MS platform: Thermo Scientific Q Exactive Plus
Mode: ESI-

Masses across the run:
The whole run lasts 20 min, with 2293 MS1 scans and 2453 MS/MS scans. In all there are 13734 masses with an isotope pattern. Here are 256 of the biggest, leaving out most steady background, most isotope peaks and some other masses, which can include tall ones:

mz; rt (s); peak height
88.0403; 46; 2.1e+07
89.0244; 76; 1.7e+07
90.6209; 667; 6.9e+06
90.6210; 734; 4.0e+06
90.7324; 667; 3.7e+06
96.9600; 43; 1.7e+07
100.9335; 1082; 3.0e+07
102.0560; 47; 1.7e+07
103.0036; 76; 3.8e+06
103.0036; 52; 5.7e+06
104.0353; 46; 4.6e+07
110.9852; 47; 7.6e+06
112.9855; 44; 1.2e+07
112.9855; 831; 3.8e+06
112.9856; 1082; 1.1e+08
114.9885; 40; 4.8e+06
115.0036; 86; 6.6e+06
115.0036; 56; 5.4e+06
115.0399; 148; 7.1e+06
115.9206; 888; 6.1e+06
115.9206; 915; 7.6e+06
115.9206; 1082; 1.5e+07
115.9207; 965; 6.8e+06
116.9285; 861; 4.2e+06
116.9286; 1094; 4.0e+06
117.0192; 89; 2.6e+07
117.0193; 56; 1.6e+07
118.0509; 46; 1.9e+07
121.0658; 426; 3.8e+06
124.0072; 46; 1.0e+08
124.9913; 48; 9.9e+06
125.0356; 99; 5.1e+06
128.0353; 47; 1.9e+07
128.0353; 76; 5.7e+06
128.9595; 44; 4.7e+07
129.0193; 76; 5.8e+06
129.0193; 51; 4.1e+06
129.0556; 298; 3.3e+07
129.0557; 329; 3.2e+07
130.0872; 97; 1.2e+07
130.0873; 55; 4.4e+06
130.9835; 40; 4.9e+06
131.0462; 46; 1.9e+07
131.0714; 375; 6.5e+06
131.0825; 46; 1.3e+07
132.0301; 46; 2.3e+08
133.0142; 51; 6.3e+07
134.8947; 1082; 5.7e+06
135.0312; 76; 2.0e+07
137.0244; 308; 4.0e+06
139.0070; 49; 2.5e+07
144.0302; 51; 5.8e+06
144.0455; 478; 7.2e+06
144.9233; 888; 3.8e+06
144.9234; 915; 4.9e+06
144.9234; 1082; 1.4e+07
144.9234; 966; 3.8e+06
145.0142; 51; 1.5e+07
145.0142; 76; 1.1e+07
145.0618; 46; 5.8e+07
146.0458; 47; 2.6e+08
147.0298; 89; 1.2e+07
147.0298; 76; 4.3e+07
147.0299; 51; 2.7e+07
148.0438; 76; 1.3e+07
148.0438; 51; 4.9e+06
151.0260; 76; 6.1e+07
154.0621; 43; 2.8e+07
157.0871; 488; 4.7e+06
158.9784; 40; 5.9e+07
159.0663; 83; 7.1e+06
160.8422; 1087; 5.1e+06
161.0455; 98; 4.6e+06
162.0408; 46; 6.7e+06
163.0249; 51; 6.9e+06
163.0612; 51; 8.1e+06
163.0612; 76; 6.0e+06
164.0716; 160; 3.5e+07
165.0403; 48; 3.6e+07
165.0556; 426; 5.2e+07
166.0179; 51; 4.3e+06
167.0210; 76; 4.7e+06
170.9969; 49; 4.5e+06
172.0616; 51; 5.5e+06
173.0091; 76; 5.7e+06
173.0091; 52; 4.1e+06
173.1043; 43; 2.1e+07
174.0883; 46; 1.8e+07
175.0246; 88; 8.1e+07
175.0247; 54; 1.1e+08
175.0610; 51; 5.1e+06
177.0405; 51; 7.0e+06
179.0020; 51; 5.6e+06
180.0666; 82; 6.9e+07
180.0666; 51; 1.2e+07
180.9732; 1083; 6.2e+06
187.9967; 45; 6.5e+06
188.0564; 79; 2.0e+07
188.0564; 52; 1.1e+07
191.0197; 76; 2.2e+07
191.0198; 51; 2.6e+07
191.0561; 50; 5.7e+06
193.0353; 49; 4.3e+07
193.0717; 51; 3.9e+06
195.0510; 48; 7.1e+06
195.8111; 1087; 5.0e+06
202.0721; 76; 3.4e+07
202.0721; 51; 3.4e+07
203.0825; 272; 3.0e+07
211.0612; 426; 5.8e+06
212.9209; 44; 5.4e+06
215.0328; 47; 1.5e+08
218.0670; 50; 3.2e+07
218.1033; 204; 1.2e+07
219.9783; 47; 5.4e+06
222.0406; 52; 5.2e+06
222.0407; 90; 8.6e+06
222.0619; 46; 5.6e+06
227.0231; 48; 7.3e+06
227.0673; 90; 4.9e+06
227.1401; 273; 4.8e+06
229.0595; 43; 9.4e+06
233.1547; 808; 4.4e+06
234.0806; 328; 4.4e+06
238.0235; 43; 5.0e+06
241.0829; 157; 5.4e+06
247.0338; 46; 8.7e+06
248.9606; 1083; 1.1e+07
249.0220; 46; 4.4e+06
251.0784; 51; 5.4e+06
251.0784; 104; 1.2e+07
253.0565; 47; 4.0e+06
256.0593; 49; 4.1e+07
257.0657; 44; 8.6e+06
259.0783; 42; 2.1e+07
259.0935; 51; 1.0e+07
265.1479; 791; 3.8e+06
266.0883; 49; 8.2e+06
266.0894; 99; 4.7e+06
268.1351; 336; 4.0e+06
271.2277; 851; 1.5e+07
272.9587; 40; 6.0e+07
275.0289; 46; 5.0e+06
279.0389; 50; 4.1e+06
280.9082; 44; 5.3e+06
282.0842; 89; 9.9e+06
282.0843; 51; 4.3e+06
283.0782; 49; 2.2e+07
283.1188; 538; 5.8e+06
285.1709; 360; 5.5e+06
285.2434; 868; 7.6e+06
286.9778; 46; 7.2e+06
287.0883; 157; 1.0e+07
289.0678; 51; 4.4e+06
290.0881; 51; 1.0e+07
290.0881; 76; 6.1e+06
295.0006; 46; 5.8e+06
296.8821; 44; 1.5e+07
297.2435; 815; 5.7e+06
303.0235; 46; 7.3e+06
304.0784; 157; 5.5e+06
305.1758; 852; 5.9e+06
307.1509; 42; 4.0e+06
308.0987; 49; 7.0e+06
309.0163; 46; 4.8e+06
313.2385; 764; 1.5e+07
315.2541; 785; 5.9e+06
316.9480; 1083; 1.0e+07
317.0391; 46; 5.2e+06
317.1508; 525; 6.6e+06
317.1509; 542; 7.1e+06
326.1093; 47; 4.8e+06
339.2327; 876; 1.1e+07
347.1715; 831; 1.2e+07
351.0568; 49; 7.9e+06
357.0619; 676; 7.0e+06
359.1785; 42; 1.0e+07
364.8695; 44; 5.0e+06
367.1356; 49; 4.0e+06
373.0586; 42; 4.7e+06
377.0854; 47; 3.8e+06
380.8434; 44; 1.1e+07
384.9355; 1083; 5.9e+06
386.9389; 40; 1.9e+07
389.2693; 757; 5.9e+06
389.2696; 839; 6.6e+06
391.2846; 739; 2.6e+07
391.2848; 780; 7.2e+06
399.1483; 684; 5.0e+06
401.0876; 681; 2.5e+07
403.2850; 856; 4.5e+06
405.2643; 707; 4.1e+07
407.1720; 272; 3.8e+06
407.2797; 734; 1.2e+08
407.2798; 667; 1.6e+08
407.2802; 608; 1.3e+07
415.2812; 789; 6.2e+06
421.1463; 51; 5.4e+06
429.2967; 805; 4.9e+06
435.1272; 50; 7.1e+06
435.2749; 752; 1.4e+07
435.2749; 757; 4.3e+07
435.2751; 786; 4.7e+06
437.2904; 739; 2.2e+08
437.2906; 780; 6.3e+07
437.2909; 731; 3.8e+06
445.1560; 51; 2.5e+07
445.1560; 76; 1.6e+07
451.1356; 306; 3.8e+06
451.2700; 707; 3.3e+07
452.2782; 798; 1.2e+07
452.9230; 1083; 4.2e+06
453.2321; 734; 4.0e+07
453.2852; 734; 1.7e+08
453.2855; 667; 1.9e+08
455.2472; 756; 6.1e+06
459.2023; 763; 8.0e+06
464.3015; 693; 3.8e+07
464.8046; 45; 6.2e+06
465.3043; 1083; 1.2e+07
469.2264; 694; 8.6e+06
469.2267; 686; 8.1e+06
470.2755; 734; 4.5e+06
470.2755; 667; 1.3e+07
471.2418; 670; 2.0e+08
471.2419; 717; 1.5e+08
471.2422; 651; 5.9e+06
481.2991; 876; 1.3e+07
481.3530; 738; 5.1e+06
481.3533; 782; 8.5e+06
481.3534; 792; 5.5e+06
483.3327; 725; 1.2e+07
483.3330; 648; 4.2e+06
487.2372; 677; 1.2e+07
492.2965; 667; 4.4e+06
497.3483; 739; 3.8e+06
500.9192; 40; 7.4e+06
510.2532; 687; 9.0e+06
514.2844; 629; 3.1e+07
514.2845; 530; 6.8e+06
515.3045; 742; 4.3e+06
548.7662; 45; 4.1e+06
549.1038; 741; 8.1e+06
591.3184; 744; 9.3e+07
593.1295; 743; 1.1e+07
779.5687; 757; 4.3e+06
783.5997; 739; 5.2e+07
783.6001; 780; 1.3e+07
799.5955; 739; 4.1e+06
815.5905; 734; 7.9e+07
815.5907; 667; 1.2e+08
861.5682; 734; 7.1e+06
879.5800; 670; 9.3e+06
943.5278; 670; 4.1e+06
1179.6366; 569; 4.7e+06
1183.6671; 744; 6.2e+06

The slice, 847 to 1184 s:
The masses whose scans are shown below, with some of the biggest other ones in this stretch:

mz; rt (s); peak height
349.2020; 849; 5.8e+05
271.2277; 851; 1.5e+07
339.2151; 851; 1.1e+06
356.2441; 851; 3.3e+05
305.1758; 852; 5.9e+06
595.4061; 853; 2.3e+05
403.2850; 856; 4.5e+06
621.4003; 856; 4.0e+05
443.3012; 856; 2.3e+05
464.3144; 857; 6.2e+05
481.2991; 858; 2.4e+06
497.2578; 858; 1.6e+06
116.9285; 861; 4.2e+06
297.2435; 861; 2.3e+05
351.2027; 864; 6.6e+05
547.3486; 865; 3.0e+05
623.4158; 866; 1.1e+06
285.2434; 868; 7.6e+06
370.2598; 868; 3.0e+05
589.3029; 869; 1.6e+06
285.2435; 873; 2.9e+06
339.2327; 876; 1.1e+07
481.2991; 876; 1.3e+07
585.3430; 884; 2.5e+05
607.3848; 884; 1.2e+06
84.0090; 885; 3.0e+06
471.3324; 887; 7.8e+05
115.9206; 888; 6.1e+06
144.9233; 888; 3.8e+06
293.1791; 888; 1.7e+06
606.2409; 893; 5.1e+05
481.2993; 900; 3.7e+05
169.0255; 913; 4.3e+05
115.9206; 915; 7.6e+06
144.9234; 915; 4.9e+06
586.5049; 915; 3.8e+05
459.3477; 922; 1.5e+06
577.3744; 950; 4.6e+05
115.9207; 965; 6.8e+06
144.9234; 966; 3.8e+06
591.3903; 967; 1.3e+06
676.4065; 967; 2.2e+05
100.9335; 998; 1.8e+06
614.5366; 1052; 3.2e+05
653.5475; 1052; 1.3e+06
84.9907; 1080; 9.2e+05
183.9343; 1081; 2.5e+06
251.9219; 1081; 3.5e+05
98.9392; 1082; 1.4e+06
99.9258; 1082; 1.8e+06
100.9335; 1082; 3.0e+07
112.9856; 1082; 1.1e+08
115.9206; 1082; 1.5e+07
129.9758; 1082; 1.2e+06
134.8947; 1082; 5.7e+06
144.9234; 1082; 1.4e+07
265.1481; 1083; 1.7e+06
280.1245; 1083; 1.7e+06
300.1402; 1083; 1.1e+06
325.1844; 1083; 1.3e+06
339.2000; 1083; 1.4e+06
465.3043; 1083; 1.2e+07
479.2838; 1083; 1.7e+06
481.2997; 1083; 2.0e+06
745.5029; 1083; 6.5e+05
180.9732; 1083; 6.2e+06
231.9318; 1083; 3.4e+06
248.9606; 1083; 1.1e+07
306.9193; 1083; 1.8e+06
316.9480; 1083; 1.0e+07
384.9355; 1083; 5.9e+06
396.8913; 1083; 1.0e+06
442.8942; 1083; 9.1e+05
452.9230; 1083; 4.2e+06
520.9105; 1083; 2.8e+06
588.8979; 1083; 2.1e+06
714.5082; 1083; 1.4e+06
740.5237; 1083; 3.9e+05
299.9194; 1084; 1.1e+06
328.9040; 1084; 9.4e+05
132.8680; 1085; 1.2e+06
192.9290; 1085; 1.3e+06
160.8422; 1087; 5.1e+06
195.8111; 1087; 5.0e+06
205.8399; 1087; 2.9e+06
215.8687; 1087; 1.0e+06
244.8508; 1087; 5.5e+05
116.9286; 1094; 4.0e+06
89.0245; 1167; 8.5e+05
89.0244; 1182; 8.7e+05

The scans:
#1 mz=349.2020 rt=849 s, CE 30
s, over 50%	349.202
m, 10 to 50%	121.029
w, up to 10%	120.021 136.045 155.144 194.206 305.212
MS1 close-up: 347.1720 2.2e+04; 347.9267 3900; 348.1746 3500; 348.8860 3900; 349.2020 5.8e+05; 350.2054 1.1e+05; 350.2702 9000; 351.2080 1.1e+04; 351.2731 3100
C20H29O5-; most likely C20H30O5 as [M-H]-. No structure assigned. (p = 0.80). Likely class: Benzene and substituted derivatives.
Structure candidates for C20H30O5 [M-H]-, most likely first: CCCCCCCCCCOCCOC(=O)c1ccc(C(=O)O)cc1 (in silico): 14% | something else: 86%
Peak formulas, by exact mass: 121.029 C7H5O2- | 155.144 C10H19O- | 305.212 C19H29O3- loss of CO2 | 349.202 precursor

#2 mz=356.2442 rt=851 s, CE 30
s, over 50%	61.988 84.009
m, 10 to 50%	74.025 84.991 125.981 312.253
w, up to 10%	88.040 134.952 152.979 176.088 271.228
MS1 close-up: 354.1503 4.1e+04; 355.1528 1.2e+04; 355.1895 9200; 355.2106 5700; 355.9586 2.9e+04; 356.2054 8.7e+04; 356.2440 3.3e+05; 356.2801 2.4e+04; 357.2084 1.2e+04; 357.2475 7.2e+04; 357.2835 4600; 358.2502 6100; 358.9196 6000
Losses from the precursor: CO2 to 312.253. Tentative formulas, best first: C19H34NO5-, score 0.89. Assuming C19H34NO5-: fragments: 271.228 C16H31O3-, 88.040 C3H6NO2-, 84.009 C3H2NO2-, 74.025 C2H4NO2-.

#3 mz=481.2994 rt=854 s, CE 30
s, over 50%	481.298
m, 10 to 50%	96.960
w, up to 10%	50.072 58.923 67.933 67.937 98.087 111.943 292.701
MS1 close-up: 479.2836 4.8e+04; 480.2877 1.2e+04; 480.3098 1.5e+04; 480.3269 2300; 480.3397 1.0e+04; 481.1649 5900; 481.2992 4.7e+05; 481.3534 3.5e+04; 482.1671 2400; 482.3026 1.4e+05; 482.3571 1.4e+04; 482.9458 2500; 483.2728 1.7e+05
C27H45O5S-; most likely C27H46O5S as [M-H]-. No structure assigned. (p = 0.96). Likely class: Steroids and steroid derivatives.
Structure candidates for C27H46O5S [M-H]-, most likely first: larsucosterol, CC(CCCC(C)(C)O)C1CCC2C3CC=C4CC(OS(=O)(=O)O)CCC4(C)C3CCC12C: 44% | hydroxycholesterol 24-sulfate, CC(C)C(CCC(C)C1CCC2C3CC=C4CC(O)CCC4(C)C3CCC12C)OS(=O)(=O)O: 8% | hydroxycholesterol 3-sulfate, CC(C)C(O)CCC(C)C1CCC2C3CC=C4CC(OS(=O)(=O)O)CCC4(C)C3CCC12C: 6% | 26-hydroxycholesterol 3-sulfate, CC(CO)CCCC(C)C1CCC2C3CC=C4CC(OS(=O)(=O)O)CCC4(C)C3CCC12C: 3% | CC(C)CCCC(C)C1CCC2C3CC4OC45CC(OS(=O)(=O)O)CCC5(C)C3CCC12C: 3% | something else: 36%
Peak formulas, by exact mass: 96.960 HO4S- | 481.298 precursor

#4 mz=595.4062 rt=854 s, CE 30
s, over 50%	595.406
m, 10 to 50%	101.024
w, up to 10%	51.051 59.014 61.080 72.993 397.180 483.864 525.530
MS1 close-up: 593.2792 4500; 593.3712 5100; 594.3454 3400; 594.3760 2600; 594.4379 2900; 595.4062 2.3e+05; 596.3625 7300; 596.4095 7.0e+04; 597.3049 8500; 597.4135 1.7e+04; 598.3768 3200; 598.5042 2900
Ion formula probably C30H59O11-. (p = 0.51).
Peak formulas, by exact mass: 59.014 C2H3O2- | 72.993 C2HO3- | 101.024 C4H5O3- | 595.406 precursor

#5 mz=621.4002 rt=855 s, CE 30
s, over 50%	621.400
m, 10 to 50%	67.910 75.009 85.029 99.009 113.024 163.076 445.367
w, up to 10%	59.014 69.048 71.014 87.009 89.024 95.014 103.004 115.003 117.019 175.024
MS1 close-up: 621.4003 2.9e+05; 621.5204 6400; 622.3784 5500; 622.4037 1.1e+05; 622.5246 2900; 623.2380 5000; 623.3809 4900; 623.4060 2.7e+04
C35H57O9-; most likely C35H58O9 as [M-H]-. No structure assigned. (p = 0.95).
Peak formulas, by exact mass: 59.014 C2H3O2- | 71.014 C3H3O2- | 75.009 C2H3O3- | 85.029 C4H5O2- | 87.009 C3H3O3- | 89.024 C3H5O3- | 95.014 C5H3O2- | 99.009 C4H3O3- | 103.004 C3H3O4- | 113.024 C5H5O3- | 115.003 C4H3O4- | 117.019 C4H5O4- | 163.076 C10H11O2- | 175.024 C6H7O6- | 445.367 C29H49O3- | 621.400 precursor

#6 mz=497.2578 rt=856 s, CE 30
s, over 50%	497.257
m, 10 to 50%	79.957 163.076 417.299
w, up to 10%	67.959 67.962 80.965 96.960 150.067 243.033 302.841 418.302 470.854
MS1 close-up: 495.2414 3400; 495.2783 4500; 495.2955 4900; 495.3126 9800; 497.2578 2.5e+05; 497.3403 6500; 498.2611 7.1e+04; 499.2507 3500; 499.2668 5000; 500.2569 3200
C26H41O7S-; most likely C26H42O7S as [M-H]-. No structure assigned. (p = 0.99).
Structure candidates for C26H42O7S [M-H]-, most likely first: Cc1c(C)c2c(c(C)c1OS(=O)(=O)O)CCC(C)(CCCC(C)CCCC(C)CCC(=O)O)O2 (in silico): 21% | something else: 79%
Peak formulas, by exact mass: 80.965 HO3S- | 96.960 HO4S- | 163.076 C10H11O2- | 243.033 C10H11O5S- | 497.257 precursor

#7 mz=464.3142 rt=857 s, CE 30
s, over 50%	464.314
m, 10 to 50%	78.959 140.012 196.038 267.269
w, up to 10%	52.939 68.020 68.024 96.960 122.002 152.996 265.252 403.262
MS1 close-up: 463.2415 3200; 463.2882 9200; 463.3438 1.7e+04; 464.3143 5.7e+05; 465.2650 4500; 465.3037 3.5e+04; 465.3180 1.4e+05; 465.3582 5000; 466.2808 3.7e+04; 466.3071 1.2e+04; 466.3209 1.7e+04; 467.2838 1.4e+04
Ion formula C23H47NO6P-; adduct and structure open. (p = 1.00). Likely class: Glycerophospholipids.
Peak formulas, by exact mass: 78.959 O3P- | 140.012 C2H7NO4P- | 152.996 C3H6O5P- | 196.038 C5H11NO5P- | 267.269 C18H35O- | 403.262 C21H40O5P- loss of C2H7NO | 464.314 precursor

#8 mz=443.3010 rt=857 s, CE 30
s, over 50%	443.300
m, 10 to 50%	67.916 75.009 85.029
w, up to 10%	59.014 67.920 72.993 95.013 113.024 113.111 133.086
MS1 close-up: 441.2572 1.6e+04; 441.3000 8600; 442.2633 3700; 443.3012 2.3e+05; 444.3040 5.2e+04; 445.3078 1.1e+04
Ion formula probably C24H43O7-. (p = 0.68).
Peak formulas, by exact mass: 59.014 C2H3O2- | 72.993 C2HO3- | 75.009 C2H3O3- | 85.029 C4H5O2- | 95.013 C5H3O2- | 113.024 C5H5O3- | 443.300 precursor

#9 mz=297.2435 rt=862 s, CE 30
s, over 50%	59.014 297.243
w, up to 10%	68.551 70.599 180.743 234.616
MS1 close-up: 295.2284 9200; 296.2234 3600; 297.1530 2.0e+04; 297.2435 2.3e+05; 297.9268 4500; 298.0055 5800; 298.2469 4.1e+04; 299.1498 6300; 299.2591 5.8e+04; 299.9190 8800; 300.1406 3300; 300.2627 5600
Ion formula C18H33O3-; adduct and structure open. May be an in-source fragment. (p = 0.98).
Peak formulas, by exact mass: 59.014 C2H3O2- | 297.243 precursor

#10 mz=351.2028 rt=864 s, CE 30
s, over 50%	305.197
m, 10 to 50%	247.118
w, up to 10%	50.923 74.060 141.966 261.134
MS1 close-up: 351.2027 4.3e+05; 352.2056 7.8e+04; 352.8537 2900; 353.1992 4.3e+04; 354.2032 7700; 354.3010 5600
Level 4: C16H31O8-.
Peak formulas, by exact mass: 247.118 C11H19O6- | 261.134 C12H21O6- loss of C4H10O2 | 305.197 C15H29O6- loss of CH2O2

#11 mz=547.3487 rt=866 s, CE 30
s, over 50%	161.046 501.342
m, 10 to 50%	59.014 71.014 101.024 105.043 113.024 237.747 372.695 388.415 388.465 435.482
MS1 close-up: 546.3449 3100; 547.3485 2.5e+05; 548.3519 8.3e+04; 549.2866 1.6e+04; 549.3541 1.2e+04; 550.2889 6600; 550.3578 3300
Ion formula C28H51O10-; adduct and structure open. (p = 1.00).
Peak formulas, by exact mass: 59.014 C2H3O2- | 71.014 C3H3O2- | 101.024 C4H5O3- | 113.024 C5H5O3- | 161.046 C6H9O5- | 501.342 C27H49O8- loss of CH2O2

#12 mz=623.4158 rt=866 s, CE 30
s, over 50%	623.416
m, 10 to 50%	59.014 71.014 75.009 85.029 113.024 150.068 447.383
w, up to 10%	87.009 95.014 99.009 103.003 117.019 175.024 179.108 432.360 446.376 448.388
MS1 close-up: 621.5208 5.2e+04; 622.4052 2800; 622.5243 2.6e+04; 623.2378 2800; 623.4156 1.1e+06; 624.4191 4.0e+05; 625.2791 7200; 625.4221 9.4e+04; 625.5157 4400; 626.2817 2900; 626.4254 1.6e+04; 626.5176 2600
Ion formula C35H59O9-; adduct and structure open. (p = 0.99). Likely class: Prenol lipids.
Peak formulas, by exact mass: 59.014 C2H3O2- | 71.014 C3H3O2- | 75.009 C2H3O3- | 85.029 C4H5O2- | 87.009 C3H3O3- | 95.014 C5H3O2- | 99.009 C4H3O3- | 103.003 C3H3O4- | 113.024 C5H5O3- | 117.019 C4H5O4- | 150.068 C9H10O2-• | 175.024 C6H7O6- | 179.108 C11H15O2- | 432.360 C28H48O3-• | 446.376 C29H50O3-• | 447.383 C29H51O3- | 623.416 precursor

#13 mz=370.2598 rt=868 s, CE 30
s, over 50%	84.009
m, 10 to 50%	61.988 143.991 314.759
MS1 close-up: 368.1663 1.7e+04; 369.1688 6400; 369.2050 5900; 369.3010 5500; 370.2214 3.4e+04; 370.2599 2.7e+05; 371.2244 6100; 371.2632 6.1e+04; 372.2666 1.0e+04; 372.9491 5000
Ion formula C20H36NO5-; adduct and structure open. (p = 0.96).
Peak formulas, by exact mass: 84.009 C3H2NO2-

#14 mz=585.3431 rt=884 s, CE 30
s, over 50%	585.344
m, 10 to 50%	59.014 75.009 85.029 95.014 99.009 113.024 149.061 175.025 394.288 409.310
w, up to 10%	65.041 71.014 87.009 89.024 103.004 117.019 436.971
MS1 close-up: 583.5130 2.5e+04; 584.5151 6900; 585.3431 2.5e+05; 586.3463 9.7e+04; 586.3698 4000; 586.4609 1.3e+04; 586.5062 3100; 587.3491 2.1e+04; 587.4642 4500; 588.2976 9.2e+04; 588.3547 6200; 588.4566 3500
Ion formula C34H49O8-; adduct and structure open. (p = 0.98).
Peak formulas, by exact mass: 59.014 C2H3O2- | 71.014 C3H3O2- | 75.009 C2H3O3- | 85.029 C4H5O2- | 87.009 C3H3O3- | 89.024 C3H5O3- | 95.014 C5H3O2- | 99.009 C4H3O3- | 103.004 C3H3O4- | 113.024 C5H5O3- | 117.019 C4H5O4- | 149.061 C9H9O2- | 175.025 C6H7O6- | 394.288 C27H38O2-• | 409.310 C28H41O2- | 585.344 precursor

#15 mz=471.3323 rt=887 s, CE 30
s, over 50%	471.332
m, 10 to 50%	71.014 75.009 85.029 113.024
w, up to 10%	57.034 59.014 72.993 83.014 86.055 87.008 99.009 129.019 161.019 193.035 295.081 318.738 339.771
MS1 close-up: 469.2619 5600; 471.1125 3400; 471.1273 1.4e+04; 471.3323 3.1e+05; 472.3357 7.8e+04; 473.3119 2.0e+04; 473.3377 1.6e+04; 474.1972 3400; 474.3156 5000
Ion formula probably C26H47O7-. (p = 0.90).
Peak formulas, by exact mass: 57.034 C3H5O- | 59.014 C2H3O2- | 71.014 C3H3O2- | 72.993 C2HO3- | 75.009 C2H3O3- | 83.014 C4H3O2- | 85.029 C4H5O2- | 87.008 C3H3O3- | 99.009 C4H3O3- | 113.024 C5H5O3- | 129.019 C5H5O4- | 193.035 C6H9O7- | 471.332 precursor

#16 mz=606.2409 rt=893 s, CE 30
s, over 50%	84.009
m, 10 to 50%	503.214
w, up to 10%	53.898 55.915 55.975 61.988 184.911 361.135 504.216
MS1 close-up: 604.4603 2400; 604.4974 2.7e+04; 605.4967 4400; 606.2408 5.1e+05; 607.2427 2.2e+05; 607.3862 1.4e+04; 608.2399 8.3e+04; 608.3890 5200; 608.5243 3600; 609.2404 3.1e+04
Level 4: C26H40NO15-.
Peak formulas, by exact mass: 84.009 C3H2NO2- | 361.135 C12H25O12- | 503.214 C23H35O12-

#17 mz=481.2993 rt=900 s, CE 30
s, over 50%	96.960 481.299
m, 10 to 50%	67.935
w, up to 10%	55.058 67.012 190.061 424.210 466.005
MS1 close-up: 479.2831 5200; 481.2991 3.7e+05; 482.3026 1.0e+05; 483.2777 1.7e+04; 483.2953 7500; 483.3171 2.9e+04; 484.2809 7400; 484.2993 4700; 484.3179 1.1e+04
C27H45O5S-; most likely C27H46O5S as [M-H]-. No structure assigned. (p = 0.96). Likely class: Steroids and steroid derivatives.
Structure candidates for C27H46O5S [M-H]-, most likely first: larsucosterol, CC(CCCC(C)(C)O)C1CCC2C3CC=C4CC(OS(=O)(=O)O)CCC4(C)C3CCC12C: 44% | hydroxycholesterol 3-sulfate, CC(C)C(O)CCC(C)C1CCC2C3CC=C4CC(OS(=O)(=O)O)CCC4(C)C3CCC12C: 8% | hydroxycholesterol 24-sulfate, CC(C)C(CCC(C)C1CCC2C3CC=C4CC(O)CCC4(C)C3CCC12C)OS(=O)(=O)O: 6% | 26-hydroxycholesterol 3-sulfate, CC(CO)CCCC(C)C1CCC2C3CC=C4CC(OS(=O)(=O)O)CCC4(C)C3CCC12C: 5% | CC(C)CCC(O)C(C)C1CCC2C3CC=C4CC(OS(=O)(=O)O)CCC4(C)C3CCC12C: 3% | something else: 34%
Peak formulas, by exact mass: 96.960 HO4S- | 481.299 precursor

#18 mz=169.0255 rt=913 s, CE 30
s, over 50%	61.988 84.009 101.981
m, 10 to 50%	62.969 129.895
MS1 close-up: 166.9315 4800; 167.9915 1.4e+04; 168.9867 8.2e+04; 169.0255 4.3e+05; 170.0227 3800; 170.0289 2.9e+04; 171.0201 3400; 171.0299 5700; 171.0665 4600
Ion formula C6H5N2O4-; adduct and structure open. (p = 0.94).
Peak formulas, by exact mass: 84.009 C3H2NO2- loss of C3H3NO2

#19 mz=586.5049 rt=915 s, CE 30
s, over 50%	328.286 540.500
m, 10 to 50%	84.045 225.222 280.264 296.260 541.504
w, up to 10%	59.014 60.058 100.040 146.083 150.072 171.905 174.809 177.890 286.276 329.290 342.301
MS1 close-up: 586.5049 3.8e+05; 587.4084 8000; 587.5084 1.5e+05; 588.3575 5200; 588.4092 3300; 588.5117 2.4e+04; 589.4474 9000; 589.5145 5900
Ion formula C34H68NO6-; adduct and structure open. (p = 1.00). Likely class: Sphingolipids.
Peak formulas, by exact mass: 59.014 C2H3O2- | 84.045 C4H6NO- | 100.040 C4H6NO2- | 225.222 C15H29O- | 280.264 C18H34NO- | 286.276 C17H36NO2- | 296.260 C18H34NO2- | 328.286 C19H38NO3- | 342.301 C20H40NO3- | 540.500 C33H66NO4- loss of CH2O2

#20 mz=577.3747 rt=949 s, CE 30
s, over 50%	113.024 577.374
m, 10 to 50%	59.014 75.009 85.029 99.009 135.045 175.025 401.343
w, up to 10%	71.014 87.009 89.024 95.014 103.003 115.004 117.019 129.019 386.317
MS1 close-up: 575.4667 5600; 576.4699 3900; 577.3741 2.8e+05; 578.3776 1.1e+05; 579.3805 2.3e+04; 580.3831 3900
Ion formula C33H53O8-; adduct and structure open. (p = 0.98).
Peak formulas, by exact mass: 59.014 C2H3O2- | 71.014 C3H3O2- | 75.009 C2H3O3- | 85.029 C4H5O2- | 87.009 C3H3O3- | 89.024 C3H5O3- | 95.014 C5H3O2- | 99.009 C4H3O3- | 103.003 C3H3O4- | 113.024 C5H5O3- | 115.004 C4H3O4- | 117.019 C4H5O4- | 129.019 C5H5O4- | 135.045 C8H7O2- | 175.025 C6H7O6- | 386.317 C26H42O2-• | 401.343 C27H45O2- | 577.374 precursor

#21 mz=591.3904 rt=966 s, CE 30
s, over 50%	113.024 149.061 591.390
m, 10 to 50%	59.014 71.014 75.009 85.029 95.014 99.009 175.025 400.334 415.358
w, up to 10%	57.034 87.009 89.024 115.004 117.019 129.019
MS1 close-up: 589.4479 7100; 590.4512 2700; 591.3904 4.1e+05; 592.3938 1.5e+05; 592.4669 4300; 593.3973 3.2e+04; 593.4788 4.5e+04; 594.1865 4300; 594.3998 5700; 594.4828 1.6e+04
Ion formula C34H55O8-; adduct and structure open. (p = 0.97). Likely class: Prenol lipids.
Peak formulas, by exact mass: 57.034 C3H5O- | 59.014 C2H3O2- | 71.014 C3H3O2- | 75.009 C2H3O3- | 85.029 C4H5O2- | 87.009 C3H3O3- | 89.024 C3H5O3- | 95.014 C5H3O2- | 99.009 C4H3O3- | 113.024 C5H5O3- | 115.004 C4H3O4- | 117.019 C4H5O4- | 129.019 C5H5O4- | 149.061 C9H9O2- | 175.025 C6H7O6- | 400.334 C27H44O2-• | 415.358 C28H47O2- | 591.390 precursor

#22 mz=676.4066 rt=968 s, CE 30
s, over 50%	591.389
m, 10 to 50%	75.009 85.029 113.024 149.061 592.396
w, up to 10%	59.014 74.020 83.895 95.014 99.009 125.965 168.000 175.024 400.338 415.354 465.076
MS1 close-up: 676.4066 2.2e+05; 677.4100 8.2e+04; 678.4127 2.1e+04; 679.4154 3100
No confident match or formula.

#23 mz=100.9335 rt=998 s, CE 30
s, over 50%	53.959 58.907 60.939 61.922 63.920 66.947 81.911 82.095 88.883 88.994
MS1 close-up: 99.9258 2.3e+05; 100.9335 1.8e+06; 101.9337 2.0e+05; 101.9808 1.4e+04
Likely inorganic or metal-containing ion. (p = 0.65)

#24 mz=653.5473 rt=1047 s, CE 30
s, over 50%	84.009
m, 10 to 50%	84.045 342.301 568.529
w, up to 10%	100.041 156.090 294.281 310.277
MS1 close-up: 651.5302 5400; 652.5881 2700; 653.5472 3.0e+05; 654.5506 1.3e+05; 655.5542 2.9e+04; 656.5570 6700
Precursor ion composition C38H73N2O6-; no structure assigned.
Peak formulas, by exact mass: 84.009 C3H2NO2- | 84.045 C4H6NO- | 294.281 C19H36NO- | 342.301 C20H40NO3- | 568.529 C35H70NO4- loss of C3H3NO2

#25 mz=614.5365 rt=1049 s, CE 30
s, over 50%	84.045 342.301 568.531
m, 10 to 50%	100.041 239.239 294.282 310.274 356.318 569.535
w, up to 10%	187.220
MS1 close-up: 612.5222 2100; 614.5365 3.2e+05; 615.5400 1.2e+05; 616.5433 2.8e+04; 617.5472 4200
Ion formula C36H72NO6-; adduct and structure open. (p = 1.00). Likely class: Sphingolipids.
Peak formulas, by exact mass: 84.045 C4H6NO- | 100.041 C4H6NO2- | 310.274 C19H36NO2- | 342.301 C20H40NO3- | 356.318 C21H42NO3- | 568.531 C35H70NO4- loss of CH2O2

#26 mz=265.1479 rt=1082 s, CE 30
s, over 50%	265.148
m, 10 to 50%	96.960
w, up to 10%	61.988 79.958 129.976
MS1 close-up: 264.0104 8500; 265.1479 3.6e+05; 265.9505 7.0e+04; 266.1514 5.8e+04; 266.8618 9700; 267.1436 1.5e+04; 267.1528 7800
Ion formula C12H25O4S-; adduct and structure open. (p = 1.00). Likely class: Organic sulfuric acids and derivatives.
Peak formulas, by exact mass: 96.960 HO4S- | 265.148 precursor

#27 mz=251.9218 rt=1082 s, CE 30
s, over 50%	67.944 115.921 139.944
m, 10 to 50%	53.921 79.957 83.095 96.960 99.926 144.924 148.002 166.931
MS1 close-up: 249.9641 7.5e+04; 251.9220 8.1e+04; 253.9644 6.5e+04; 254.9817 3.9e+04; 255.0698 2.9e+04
Likely inorganic or metal-containing ion. (p = 0.65)

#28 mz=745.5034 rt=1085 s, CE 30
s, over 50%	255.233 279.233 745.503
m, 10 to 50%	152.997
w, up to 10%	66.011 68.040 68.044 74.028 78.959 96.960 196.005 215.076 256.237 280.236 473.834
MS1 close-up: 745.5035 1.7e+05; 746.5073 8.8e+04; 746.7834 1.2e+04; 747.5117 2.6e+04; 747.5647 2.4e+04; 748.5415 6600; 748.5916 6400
PG 16:0_18:2, C40H75O10P, [M-H]-; phosphatidylglycerol (or its isomer BMP) by its class-specific fragments. Double-bond positions are not determined.
Peak formulas, by exact mass: 78.959 O3P- | 255.233 C16H31O2- | 279.233 C18H31O2- | 745.503 precursor

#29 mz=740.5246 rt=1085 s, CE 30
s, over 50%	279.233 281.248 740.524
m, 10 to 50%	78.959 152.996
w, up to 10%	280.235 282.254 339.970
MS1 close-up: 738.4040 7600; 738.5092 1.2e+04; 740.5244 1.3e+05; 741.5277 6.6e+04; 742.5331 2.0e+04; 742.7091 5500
A weak lead: PE 36:3, C41H76NO8P, [M-H]-. (p = 0.55).
Peak formulas, by exact mass: 78.959 O3P- | 152.996 C3H6O5P- | 279.233 C18H31O2- | 281.248 C18H33O2- | 740.524 precursor

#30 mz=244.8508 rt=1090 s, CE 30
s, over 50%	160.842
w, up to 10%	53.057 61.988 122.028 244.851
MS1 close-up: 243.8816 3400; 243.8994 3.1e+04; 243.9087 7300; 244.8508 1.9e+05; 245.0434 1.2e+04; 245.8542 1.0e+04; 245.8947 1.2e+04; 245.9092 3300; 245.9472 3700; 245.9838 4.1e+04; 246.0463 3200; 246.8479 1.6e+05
Likely inorganic or metal-containing ion. (p = 0.65)

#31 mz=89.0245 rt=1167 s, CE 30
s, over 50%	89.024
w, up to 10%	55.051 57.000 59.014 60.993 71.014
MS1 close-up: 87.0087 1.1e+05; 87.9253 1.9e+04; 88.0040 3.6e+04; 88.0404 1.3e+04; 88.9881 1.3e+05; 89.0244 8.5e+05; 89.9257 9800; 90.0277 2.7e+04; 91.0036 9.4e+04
C3H5O3-; most likely C3H6O3 as [M-H]-. No structure assigned. (p = 0.86).
Structure candidates for C3H6O3 [M-H]-, most likely first: Glyceraldehyde, O=CC(O)CO: 36% | 2-hydroperoxypropanal, CC(C=O)OO: 11% | oxetane-2,2-diol, OC1(O)CCO1: 8% | something else: 45%
Peak formulas, by exact mass: 59.014 C2H3O2- loss of CH2O | 60.993 CHO3- loss of C2H4 | 71.014 C3H3O2- loss of H2O | 89.024 precursor

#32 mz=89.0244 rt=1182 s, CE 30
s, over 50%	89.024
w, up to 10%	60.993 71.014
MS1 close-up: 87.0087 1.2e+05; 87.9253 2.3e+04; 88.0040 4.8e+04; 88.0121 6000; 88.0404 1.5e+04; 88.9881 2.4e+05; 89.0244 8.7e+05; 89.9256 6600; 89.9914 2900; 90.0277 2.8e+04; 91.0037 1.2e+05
C3H5O3-; most likely C3H6O3 as [M-H]-. No structure assigned. (p = 0.96).
Structure candidates for C3H6O3 [M-H]-, most likely first: Lactic acid, CC(O)C(=O)O: 16% | 3-methyloxirane-2,2-diol, CC1OC1(O)O: 7% | Dihydroxyacetone, O=C(CO)CO: 4% | something else: 73%
Peak formulas, by exact mass: 60.993 CHO3- loss of C2H4 | 71.014 C3H3O2- loss of H2O | 89.024 precursor

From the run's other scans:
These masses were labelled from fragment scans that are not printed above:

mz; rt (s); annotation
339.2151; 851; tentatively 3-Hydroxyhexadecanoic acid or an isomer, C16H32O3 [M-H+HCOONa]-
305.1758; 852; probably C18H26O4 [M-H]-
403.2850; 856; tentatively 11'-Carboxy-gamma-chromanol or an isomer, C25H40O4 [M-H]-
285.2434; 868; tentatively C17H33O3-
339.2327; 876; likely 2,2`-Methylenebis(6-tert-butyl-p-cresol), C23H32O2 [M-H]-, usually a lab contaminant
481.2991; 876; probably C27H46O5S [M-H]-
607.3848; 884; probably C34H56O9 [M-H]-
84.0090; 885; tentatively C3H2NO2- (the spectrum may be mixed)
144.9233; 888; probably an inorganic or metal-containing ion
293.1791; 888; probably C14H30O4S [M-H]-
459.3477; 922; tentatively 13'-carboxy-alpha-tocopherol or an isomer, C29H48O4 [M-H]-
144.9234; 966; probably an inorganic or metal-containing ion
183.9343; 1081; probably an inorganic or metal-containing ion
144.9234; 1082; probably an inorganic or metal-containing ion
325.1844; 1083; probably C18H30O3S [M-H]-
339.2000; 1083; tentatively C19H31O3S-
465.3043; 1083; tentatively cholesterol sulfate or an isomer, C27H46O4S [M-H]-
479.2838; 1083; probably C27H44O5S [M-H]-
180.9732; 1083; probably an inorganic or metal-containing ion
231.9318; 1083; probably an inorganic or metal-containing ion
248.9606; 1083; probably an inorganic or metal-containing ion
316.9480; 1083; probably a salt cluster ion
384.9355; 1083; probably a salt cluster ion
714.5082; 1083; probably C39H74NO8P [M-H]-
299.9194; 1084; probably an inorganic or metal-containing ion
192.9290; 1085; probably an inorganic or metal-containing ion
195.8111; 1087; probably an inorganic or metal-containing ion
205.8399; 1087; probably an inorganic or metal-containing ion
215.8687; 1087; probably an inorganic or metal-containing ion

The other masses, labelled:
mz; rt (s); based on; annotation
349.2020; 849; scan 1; probably C20H30O5 [M-H]-
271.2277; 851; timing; probably [M-H]- of the molecule that gives 339.2151 (tentatively 3-Hydroxyhexadecanoic acid or an isomer)
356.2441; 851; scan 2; unassigned
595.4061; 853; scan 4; tentatively C30H59O11-
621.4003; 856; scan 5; probably C35H58O9 [M-H]-
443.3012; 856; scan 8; tentatively C24H43O7-
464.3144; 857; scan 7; C23H47NO6P-
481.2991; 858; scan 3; probably C27H46O5S [M-H]-
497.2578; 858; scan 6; probably C26H42O7S [M-H]-
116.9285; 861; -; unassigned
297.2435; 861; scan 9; probably C18H33O3-
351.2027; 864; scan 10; C16H31O8-
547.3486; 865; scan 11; C28H51O10-
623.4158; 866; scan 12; C35H59O9-
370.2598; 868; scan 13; C20H36NO5-
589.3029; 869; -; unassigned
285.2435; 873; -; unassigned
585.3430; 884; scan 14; C34H49O8-
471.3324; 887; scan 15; tentatively C26H47O7-
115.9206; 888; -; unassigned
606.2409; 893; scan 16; C26H40NO15-
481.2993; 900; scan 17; probably C27H46O5S [M-H]-
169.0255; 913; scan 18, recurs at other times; C6H5N2O4- (perhaps background, or a peak's tail)
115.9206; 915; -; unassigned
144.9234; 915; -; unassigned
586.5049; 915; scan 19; C34H68NO6-
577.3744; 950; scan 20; C33H53O8-
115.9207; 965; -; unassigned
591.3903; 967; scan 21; C34H55O8-
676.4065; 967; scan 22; unassigned
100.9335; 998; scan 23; probably an inorganic or metal-containing ion
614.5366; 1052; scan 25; C36H72NO6-
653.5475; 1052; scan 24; C38H73N2O6-
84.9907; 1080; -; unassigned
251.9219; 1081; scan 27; probably an inorganic or metal-containing ion
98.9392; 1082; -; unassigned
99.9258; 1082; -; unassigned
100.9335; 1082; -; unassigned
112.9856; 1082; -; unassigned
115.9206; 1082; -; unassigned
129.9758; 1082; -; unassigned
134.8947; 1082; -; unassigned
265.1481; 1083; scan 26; C12H25O4S-
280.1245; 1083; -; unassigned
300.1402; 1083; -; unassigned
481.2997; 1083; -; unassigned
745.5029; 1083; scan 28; PG 16:0_18:2 or its isomer BMP, C40H75O10P [M-H]-
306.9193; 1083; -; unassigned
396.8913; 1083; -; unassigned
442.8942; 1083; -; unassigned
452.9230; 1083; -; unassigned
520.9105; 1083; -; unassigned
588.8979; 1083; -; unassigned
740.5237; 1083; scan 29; tentatively PE 36:3, C41H76NO8P [M-H]-
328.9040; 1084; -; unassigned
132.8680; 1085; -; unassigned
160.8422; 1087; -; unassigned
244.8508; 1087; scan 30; probably an inorganic or metal-containing ion
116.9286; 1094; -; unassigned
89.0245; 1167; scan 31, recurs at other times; probably C3H6O3 [M-H]- (perhaps background, or a peak's tail)
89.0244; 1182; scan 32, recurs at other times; probably C3H6O3 [M-H]- (perhaps background, or a peak's tail)

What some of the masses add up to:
- At 851 s, 2 masses probably come from one molecule, tentatively 3-Hydroxyhexadecanoic acid or an isomer (C16H32O3): 339.2151 [M-H+HCOONa]- and 271.2277 [M-H]-.